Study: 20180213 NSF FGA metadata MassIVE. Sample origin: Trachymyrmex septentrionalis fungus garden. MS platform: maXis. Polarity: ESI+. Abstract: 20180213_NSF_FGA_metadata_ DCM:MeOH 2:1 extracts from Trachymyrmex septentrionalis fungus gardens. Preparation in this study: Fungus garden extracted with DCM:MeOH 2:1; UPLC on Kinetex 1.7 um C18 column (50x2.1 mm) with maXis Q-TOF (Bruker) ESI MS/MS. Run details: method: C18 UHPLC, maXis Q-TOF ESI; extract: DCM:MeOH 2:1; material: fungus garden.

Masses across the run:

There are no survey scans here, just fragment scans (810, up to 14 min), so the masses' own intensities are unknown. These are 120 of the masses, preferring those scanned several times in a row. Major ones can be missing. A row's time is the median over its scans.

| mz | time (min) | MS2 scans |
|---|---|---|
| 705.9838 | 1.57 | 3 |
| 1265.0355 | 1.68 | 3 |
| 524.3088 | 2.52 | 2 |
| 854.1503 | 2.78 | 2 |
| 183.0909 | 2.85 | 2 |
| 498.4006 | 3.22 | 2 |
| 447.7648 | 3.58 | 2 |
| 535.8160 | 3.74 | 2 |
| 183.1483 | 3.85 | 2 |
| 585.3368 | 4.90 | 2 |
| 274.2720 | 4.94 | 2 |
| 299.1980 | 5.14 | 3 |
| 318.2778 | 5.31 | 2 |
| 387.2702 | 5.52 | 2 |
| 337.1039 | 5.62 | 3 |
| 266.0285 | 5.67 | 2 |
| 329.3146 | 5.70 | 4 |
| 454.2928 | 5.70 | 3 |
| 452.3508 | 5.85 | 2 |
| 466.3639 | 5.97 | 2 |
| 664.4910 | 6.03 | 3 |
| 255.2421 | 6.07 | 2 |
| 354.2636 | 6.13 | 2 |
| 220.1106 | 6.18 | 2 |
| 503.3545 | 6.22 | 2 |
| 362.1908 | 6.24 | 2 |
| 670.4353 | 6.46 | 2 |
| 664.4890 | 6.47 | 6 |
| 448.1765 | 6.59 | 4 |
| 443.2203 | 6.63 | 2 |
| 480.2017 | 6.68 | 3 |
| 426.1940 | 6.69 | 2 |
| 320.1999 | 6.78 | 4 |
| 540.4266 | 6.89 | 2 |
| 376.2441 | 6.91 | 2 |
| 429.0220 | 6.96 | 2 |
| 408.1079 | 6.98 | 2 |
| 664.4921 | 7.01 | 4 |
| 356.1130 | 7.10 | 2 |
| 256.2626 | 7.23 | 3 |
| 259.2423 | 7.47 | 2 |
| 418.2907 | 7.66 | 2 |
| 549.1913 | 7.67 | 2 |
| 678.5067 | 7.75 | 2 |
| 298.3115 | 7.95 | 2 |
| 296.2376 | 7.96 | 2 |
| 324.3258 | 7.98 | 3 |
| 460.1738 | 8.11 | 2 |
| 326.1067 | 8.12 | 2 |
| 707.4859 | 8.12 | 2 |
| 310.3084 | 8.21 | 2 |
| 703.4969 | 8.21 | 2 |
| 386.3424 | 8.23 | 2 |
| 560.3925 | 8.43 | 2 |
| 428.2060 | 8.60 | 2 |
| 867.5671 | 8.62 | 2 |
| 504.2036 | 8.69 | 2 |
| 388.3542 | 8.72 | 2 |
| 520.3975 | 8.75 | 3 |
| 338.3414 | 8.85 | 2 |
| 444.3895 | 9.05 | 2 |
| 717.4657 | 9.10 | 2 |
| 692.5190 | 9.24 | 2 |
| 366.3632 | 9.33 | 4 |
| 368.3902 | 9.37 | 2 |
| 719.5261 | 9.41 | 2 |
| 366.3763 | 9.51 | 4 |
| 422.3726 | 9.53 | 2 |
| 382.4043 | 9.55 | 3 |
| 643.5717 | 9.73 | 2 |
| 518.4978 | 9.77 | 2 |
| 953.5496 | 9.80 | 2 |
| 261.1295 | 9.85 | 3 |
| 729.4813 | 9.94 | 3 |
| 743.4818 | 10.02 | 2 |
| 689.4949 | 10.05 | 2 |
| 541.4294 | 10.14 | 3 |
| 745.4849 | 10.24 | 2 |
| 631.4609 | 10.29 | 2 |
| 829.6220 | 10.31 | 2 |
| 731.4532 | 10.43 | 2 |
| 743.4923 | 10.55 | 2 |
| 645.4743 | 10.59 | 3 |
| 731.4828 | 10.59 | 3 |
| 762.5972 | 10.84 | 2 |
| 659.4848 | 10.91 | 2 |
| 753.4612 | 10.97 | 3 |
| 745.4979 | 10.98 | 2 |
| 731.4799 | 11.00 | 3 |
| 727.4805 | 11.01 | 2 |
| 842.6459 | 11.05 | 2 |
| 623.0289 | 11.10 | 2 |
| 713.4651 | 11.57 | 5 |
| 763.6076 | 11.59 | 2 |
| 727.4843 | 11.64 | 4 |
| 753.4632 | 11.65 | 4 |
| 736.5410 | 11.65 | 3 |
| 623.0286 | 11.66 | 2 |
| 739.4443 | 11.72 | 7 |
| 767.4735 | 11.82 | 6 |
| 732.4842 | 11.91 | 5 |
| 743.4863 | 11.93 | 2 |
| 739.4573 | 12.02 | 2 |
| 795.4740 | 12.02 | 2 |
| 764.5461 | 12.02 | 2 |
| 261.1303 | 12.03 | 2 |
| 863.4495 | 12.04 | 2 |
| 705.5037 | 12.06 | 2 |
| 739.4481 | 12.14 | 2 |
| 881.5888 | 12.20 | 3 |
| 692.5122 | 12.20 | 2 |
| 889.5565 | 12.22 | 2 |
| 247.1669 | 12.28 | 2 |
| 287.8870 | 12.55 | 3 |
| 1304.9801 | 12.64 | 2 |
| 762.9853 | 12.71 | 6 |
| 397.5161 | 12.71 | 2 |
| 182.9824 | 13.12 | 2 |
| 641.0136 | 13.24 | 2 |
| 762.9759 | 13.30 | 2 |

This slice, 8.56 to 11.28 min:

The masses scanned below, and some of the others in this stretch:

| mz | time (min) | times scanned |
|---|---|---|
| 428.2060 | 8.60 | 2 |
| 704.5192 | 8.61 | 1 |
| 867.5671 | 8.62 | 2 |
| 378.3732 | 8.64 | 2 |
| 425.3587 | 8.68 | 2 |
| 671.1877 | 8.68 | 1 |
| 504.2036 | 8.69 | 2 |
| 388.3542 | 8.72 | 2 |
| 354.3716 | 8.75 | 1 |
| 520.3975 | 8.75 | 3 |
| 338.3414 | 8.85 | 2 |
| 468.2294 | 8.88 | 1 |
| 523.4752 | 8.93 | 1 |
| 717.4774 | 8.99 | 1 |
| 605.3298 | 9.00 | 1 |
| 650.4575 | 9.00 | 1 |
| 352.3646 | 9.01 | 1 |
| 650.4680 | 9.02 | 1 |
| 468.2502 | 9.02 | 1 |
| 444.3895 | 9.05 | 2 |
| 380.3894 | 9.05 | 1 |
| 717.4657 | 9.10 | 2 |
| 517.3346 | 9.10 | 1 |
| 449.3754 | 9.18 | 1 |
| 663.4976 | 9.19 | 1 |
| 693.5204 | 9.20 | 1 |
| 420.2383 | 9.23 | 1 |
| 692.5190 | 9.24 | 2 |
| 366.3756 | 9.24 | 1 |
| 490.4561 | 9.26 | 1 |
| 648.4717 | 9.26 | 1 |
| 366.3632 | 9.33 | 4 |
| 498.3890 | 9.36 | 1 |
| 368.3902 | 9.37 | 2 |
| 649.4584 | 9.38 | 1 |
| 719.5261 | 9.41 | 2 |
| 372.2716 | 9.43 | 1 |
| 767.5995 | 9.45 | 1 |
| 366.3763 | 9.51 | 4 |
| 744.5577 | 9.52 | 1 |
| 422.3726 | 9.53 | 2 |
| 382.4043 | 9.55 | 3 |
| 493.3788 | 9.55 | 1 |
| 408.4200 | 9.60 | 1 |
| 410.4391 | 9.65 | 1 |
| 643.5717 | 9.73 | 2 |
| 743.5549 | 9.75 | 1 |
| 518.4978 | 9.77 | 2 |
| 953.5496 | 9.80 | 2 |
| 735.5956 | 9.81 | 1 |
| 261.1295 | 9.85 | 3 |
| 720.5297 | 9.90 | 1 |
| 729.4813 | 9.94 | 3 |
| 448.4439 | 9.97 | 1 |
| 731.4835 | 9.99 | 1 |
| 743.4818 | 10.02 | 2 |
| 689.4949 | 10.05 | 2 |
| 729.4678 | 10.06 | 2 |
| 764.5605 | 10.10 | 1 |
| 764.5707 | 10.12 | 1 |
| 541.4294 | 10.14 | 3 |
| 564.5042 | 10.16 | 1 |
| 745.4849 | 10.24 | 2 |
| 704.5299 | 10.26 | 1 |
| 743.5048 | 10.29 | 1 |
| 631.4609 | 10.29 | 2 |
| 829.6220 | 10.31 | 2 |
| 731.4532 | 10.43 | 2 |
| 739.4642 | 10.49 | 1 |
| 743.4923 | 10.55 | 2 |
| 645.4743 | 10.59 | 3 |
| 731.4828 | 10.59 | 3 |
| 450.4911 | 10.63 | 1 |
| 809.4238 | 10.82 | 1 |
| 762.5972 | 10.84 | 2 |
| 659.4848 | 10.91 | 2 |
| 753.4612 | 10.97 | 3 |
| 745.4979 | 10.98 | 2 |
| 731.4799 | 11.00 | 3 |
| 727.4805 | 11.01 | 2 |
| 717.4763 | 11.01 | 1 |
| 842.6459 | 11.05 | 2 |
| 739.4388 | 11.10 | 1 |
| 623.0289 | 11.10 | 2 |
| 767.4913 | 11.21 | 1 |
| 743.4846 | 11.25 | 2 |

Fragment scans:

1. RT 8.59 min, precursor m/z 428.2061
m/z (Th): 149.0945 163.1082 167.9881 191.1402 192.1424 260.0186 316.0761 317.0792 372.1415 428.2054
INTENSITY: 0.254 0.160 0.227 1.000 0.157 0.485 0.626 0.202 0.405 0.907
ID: The ion is C25H34NOS2+. A better scan would help confirm this. Some main peaks are unassigned, so the spectrum may be mixed.

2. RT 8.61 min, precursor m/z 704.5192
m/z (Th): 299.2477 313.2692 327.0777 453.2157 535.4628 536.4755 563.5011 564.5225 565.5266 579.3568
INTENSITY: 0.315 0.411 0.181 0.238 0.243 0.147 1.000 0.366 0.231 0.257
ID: PE 33:1, C38H74NO8P, [M+H]+; phosphatidylethanolamine by its class-specific fragments.
Peaks:
536.4755 C30H67NO4P+ loss of C8H8O4
563.5011 C36H67O4+ loss of C2H8NO4P

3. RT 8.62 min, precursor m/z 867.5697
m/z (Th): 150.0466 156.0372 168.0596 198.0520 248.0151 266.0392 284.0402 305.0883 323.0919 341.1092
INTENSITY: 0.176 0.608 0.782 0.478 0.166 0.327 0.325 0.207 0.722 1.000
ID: No annotation.

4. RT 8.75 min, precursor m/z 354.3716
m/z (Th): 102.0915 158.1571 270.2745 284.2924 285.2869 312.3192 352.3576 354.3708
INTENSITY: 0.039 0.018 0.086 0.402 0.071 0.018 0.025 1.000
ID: C23H48NO+; most likely C23H47NO as [M+H]+. No structure assigned. Confidence 0.93.
Possible structures for C23H47NO [M+H]+ (probability):
10% amylamine-C18:0, CCCCCCCCCCCCCCCCCC(=O)NCCCCC
7% N-(3-methylbutyl)octadecanamide, CCCCCCCCCCCCCCCCCC(=O)NCCC(C)C
4% N-hexylheptadecanamide, CCCCCCCCCCCCCCCCC(=O)NCCCCCC
79% not listed
Peaks:
102.0915 C5H12NO+
284.2924 C18H38NO+ loss of C5H10
354.3708 C23H48NO+ (precursor)

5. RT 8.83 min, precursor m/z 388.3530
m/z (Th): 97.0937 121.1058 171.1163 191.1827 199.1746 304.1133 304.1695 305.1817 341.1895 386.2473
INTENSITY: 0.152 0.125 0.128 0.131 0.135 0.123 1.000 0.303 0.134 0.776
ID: Best ion formula, uncertain: C26H46NO+. A better scan would help confirm this. Some main peaks are unassigned, so the spectrum may be mixed.

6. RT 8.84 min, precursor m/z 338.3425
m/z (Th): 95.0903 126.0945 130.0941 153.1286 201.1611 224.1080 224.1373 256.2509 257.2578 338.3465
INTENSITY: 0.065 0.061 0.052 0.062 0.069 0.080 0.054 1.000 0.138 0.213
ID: Best ion formula, uncertain: C22H44NO+. A better scan would help confirm this. Some main peaks are unassigned, so the spectrum may be mixed.

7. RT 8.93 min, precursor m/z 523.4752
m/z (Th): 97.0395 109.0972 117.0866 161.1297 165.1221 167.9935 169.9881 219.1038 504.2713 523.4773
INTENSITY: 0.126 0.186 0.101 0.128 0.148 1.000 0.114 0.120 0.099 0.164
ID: Fragments with one fitting formula: 165.1221 C6H17N2O3+, 97.0395 C4H5N2O+.

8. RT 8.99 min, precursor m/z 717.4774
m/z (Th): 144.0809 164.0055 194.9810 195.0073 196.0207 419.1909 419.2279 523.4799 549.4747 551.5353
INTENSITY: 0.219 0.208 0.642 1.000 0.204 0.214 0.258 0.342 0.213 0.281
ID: Fragments with one fitting formula: 144.0809 C10H10N+.

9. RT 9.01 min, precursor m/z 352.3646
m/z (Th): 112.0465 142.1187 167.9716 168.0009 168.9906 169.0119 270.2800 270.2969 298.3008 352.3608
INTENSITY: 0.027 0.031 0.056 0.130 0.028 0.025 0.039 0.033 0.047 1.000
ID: Unassigned.

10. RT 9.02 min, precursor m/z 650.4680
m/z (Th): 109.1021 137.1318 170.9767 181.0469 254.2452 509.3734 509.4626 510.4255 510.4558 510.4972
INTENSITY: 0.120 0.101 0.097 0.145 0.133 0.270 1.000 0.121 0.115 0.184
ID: Fragments with one fitting formula: 109.1021 C8H13+.

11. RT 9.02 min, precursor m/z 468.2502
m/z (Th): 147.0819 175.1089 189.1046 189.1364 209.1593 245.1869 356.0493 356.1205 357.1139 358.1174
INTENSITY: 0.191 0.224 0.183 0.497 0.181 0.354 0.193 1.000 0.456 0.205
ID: Unknown.

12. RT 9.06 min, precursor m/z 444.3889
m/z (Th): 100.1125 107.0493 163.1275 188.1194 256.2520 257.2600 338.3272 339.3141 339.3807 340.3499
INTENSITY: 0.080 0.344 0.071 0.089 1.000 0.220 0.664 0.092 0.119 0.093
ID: Fragments with one fitting formula: 100.1125 C6H14N+.

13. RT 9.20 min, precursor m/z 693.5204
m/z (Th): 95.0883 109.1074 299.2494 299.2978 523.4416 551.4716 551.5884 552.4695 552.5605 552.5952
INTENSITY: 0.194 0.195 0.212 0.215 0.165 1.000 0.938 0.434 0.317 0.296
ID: Best ion formula, uncertain: C37H75NO8P+. What was isolated is the M+1 isotope of that ion.

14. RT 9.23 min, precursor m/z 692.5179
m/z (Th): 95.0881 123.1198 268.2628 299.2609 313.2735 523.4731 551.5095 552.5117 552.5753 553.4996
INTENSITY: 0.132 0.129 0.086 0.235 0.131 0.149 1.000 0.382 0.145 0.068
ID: The ion is C37H75NO8P+.

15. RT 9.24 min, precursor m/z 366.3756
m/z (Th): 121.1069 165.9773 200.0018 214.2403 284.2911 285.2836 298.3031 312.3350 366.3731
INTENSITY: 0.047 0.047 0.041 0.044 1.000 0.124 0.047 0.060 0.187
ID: The ion is C24H48NO+. A better scan would help confirm this. Some main peaks are unassigned, so the spectrum may be mixed.

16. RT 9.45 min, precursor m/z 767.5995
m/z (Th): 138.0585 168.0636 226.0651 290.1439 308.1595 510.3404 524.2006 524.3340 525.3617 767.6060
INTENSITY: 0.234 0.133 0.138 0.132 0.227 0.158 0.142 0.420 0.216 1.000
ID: Not annotated.

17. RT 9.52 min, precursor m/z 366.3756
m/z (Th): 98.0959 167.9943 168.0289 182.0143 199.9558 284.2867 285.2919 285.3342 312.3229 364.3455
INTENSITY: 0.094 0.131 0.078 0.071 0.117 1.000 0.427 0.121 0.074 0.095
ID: Best ion formula, uncertain: C24H48NO+. A better scan would help confirm this. Some main peaks are unassigned, so the spectrum may be mixed.

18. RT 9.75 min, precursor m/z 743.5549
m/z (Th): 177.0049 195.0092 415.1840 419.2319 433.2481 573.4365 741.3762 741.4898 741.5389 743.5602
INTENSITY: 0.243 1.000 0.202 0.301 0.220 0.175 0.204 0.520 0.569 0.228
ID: No confident match or formula.

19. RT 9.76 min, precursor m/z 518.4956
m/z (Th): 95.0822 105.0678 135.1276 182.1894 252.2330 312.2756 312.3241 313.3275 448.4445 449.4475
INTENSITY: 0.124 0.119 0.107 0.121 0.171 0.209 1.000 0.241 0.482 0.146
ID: Best ion formula, uncertain: C34H64NO2+. A better scan would help confirm this.

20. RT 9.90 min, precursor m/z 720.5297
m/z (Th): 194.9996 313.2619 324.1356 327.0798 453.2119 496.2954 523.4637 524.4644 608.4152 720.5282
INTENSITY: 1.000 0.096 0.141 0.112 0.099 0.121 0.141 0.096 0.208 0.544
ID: Ranked ion formulas (unconfirmed): C42H75NO6P+ 0.19.

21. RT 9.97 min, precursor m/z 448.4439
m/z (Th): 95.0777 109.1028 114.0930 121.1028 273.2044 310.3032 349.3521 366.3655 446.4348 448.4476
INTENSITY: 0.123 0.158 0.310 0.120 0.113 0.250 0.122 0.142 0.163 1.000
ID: Unknown.

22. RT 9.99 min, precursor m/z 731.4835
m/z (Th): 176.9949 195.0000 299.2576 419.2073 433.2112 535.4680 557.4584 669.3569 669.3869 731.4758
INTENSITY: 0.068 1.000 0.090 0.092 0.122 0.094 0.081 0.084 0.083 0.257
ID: Best ion formula, uncertain: C37H73NaO10P+.
Peaks:
299.2576 C18H35O3+
557.4584 C36H61O4+
731.4758 C37H73NaO10P+ (precursor)

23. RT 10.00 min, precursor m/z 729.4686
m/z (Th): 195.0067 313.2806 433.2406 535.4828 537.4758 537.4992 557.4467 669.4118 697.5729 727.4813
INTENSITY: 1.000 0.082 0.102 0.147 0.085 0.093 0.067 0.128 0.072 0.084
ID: C37H71NaO10P+; most likely C37H71O10P as [M+Na]+. No structure assigned. Confidence 0.74. Likely class: Glycerophospholipids.
Possible structures for C37H71O10P [M+Na]+ (probability):
4% CCCCCCCCCCCCCCCC(=O)OCC(COP(=O)(O)OCC(O)CO)OC(=O)CCCCCCCC1CC1CCCC
96% not listed
Peaks:
537.4992 C36H66NaO+ loss of CH5O9P
669.4118 C34H63NaO9P+ loss of C3H8O

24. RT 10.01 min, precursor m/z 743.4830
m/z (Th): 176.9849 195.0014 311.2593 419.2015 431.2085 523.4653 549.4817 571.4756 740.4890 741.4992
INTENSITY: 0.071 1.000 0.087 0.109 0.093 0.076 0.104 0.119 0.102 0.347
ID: Best ion formula, uncertain: C38H73NaO10P+.
Peaks:
195.0014 C3H9NaO6P+
311.2593 C19H35O3+
419.2015 C16H36O10P+
571.4756 C37H63O4+

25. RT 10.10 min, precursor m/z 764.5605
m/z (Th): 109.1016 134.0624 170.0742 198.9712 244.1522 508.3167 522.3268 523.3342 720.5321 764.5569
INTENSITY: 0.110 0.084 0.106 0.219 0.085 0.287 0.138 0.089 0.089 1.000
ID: Fragments with one fitting formula: 109.1016 C8H13+.

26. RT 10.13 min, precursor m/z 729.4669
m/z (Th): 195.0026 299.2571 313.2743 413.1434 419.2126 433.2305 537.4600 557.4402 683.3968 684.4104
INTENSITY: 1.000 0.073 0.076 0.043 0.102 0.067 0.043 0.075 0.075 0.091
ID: C37H71NaO10P+; most likely C37H71O10P as [M+Na]+. No structure assigned. Confidence 0.90. Likely class: Glycerophospholipids.
Peaks:
195.0026 C3H9NaO6P+
299.2571 C18H35O3+
313.2743 C19H37O3+
419.2126 C18H37NaO7P+

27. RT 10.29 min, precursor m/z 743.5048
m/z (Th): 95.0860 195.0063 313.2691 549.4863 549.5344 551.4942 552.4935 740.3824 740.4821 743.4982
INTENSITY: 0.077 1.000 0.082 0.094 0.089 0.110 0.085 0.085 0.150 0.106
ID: Fragments with one fitting formula: 95.0860 C7H11+.

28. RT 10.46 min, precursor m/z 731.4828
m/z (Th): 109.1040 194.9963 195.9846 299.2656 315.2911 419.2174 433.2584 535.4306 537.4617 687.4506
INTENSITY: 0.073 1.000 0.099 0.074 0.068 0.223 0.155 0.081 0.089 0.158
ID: Best ion formula, uncertain: C37H73NaO10P+.
Peaks:
315.2911 C19H39O3+
433.2584 C18H42O9P+
687.4506 C35H69NaO9P+ loss of C2H4O

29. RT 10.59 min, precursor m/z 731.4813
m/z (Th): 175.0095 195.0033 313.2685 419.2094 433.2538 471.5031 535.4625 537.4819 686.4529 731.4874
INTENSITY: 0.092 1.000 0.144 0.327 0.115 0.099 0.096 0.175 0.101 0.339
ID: Best ion formula, uncertain: C37H73NaO10P+.
Peaks:
433.2538 C18H42O9P+
731.4874 C37H73NaO10P+ (precursor)

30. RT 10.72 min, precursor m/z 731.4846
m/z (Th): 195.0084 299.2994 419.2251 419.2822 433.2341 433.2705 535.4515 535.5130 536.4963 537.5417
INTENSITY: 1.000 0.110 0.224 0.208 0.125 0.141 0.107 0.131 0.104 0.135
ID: Best ion formula, uncertain: C37H73NaO10P+.

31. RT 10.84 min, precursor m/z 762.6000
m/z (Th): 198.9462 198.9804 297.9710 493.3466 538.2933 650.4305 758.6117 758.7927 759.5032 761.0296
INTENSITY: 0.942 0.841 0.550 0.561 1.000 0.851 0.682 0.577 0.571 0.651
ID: Best ion formula, uncertain: C42H85NO8P+. Some main peaks are unassigned, so the spectrum may be mixed.

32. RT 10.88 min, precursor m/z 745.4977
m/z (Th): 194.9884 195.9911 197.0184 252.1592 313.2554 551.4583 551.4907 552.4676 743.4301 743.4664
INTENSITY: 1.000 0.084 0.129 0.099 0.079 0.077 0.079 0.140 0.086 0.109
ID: C38H75NaO10P+; most likely C38H75O10P as [M+Na]+. No structure assigned. Confidence 0.93. Likely class: Glycerophospholipids. A better scan would help confirm this.
Peaks:
197.0184 C3H11NaO6P+

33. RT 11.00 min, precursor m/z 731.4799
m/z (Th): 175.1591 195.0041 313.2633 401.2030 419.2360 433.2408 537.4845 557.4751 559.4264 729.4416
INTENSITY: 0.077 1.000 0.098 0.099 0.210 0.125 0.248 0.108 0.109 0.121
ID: Best ion formula, uncertain: C37H73NaO10P+.
Peaks:
419.2360 C17H40O9P+
557.4751 C33H65O6+ loss of C4H8NaO4P
559.4264 C35H60O3P+

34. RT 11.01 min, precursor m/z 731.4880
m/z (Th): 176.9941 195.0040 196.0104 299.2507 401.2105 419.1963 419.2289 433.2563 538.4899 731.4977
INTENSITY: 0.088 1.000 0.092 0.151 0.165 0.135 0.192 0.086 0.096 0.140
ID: Best ion formula, uncertain: C37H73NaO10P+.
Peaks:
433.2563 C18H42O9P+

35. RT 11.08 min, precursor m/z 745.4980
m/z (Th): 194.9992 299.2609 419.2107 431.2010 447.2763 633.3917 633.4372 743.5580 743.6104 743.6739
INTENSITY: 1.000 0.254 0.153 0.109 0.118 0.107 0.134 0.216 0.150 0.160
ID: The ion is C38H75NaO10P+. A better scan would help confirm this.

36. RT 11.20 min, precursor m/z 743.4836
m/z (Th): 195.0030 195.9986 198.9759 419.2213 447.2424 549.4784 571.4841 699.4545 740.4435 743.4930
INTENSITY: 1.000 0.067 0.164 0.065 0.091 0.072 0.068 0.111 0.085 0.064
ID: Best ion formula, uncertain: C38H73NaO10P+.
Peaks:
195.0030 C3H9NaO6P+
198.9759 C5H5NaO5P+

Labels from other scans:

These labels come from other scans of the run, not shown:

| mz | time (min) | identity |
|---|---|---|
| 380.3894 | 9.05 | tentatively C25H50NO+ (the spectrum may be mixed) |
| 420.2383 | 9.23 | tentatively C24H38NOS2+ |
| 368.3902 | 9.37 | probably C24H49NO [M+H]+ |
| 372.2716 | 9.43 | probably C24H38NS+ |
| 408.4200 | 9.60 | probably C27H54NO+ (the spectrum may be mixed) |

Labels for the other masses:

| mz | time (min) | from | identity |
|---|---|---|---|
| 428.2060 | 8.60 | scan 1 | probably C25H34NOS2+ (the spectrum may be mixed) |
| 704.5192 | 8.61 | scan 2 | PE 33:1, C38H74NO8P [M+H]+ |
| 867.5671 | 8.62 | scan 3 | not assigned |
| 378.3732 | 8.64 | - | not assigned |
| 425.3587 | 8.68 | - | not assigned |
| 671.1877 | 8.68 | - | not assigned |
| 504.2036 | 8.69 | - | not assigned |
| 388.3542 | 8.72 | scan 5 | tentatively C26H46NO+ (the spectrum may be mixed) |
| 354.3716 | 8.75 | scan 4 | probably C23H47NO [M+H]+ |
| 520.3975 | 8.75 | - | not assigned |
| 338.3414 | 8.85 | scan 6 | tentatively C22H44NO+ (the spectrum may be mixed) |
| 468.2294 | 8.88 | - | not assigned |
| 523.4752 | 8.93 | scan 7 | not assigned |
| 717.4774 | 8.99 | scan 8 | not assigned |
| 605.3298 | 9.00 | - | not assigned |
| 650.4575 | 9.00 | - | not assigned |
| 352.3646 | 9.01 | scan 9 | not assigned |
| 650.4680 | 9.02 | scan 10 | not assigned |
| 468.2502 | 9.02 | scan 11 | not assigned |
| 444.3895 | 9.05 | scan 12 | not assigned |
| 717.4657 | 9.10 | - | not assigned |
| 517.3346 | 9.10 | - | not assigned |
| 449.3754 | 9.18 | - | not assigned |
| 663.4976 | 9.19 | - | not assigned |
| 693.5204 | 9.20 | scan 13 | perhaps an isotope peak of C37H75NO8P+ |
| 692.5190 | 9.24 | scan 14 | probably C37H75NO8P+ |
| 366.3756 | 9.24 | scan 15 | probably C24H48NO+ (the spectrum may be mixed) |
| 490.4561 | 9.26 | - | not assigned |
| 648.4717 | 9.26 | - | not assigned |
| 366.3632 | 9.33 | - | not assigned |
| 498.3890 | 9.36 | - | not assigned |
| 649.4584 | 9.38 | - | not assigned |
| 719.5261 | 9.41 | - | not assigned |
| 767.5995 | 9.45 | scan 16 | not assigned |
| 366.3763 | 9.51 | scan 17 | tentatively C24H48NO+ (the spectrum may be mixed) |
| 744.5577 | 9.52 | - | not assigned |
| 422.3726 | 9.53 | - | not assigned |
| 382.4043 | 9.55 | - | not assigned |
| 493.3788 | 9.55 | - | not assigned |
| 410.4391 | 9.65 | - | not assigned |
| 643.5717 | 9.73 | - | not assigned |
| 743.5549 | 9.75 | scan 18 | not assigned |
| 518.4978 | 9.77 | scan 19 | tentatively C34H64NO2+ |
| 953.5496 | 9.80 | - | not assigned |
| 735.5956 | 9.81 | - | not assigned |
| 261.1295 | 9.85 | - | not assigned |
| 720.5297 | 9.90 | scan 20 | not assigned |
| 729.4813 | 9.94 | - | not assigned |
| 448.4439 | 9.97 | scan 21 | not assigned |
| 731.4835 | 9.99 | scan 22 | tentatively C37H73NaO10P+ |
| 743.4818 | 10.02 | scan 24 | tentatively C38H73NaO10P+ |
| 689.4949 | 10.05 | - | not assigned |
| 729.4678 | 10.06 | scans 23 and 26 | probably C37H71O10P [M+Na]+ |
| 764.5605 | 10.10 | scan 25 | not assigned |
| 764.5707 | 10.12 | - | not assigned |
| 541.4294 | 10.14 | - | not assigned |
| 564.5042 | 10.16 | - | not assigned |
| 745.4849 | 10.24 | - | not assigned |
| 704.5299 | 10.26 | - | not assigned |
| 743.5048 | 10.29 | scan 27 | not assigned |
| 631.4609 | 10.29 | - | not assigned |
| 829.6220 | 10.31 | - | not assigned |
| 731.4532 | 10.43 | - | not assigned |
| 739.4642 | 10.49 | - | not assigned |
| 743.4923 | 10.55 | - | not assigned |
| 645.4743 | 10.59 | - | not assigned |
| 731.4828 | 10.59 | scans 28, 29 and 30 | tentatively C37H73NaO10P+ |
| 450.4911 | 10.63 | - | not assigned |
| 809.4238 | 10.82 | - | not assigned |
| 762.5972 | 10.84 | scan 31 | tentatively C42H85NO8P+ (the spectrum may be mixed) |
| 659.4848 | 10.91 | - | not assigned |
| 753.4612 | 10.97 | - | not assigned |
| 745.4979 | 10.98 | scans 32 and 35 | probably C38H75O10P [M+Na]+ |
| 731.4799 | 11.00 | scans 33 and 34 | tentatively C37H73NaO10P+ |
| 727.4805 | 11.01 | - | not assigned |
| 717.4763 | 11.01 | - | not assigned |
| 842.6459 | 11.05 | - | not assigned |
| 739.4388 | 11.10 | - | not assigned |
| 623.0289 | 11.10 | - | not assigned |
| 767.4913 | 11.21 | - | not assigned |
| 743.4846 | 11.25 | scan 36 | tentatively C38H73NaO10P+ |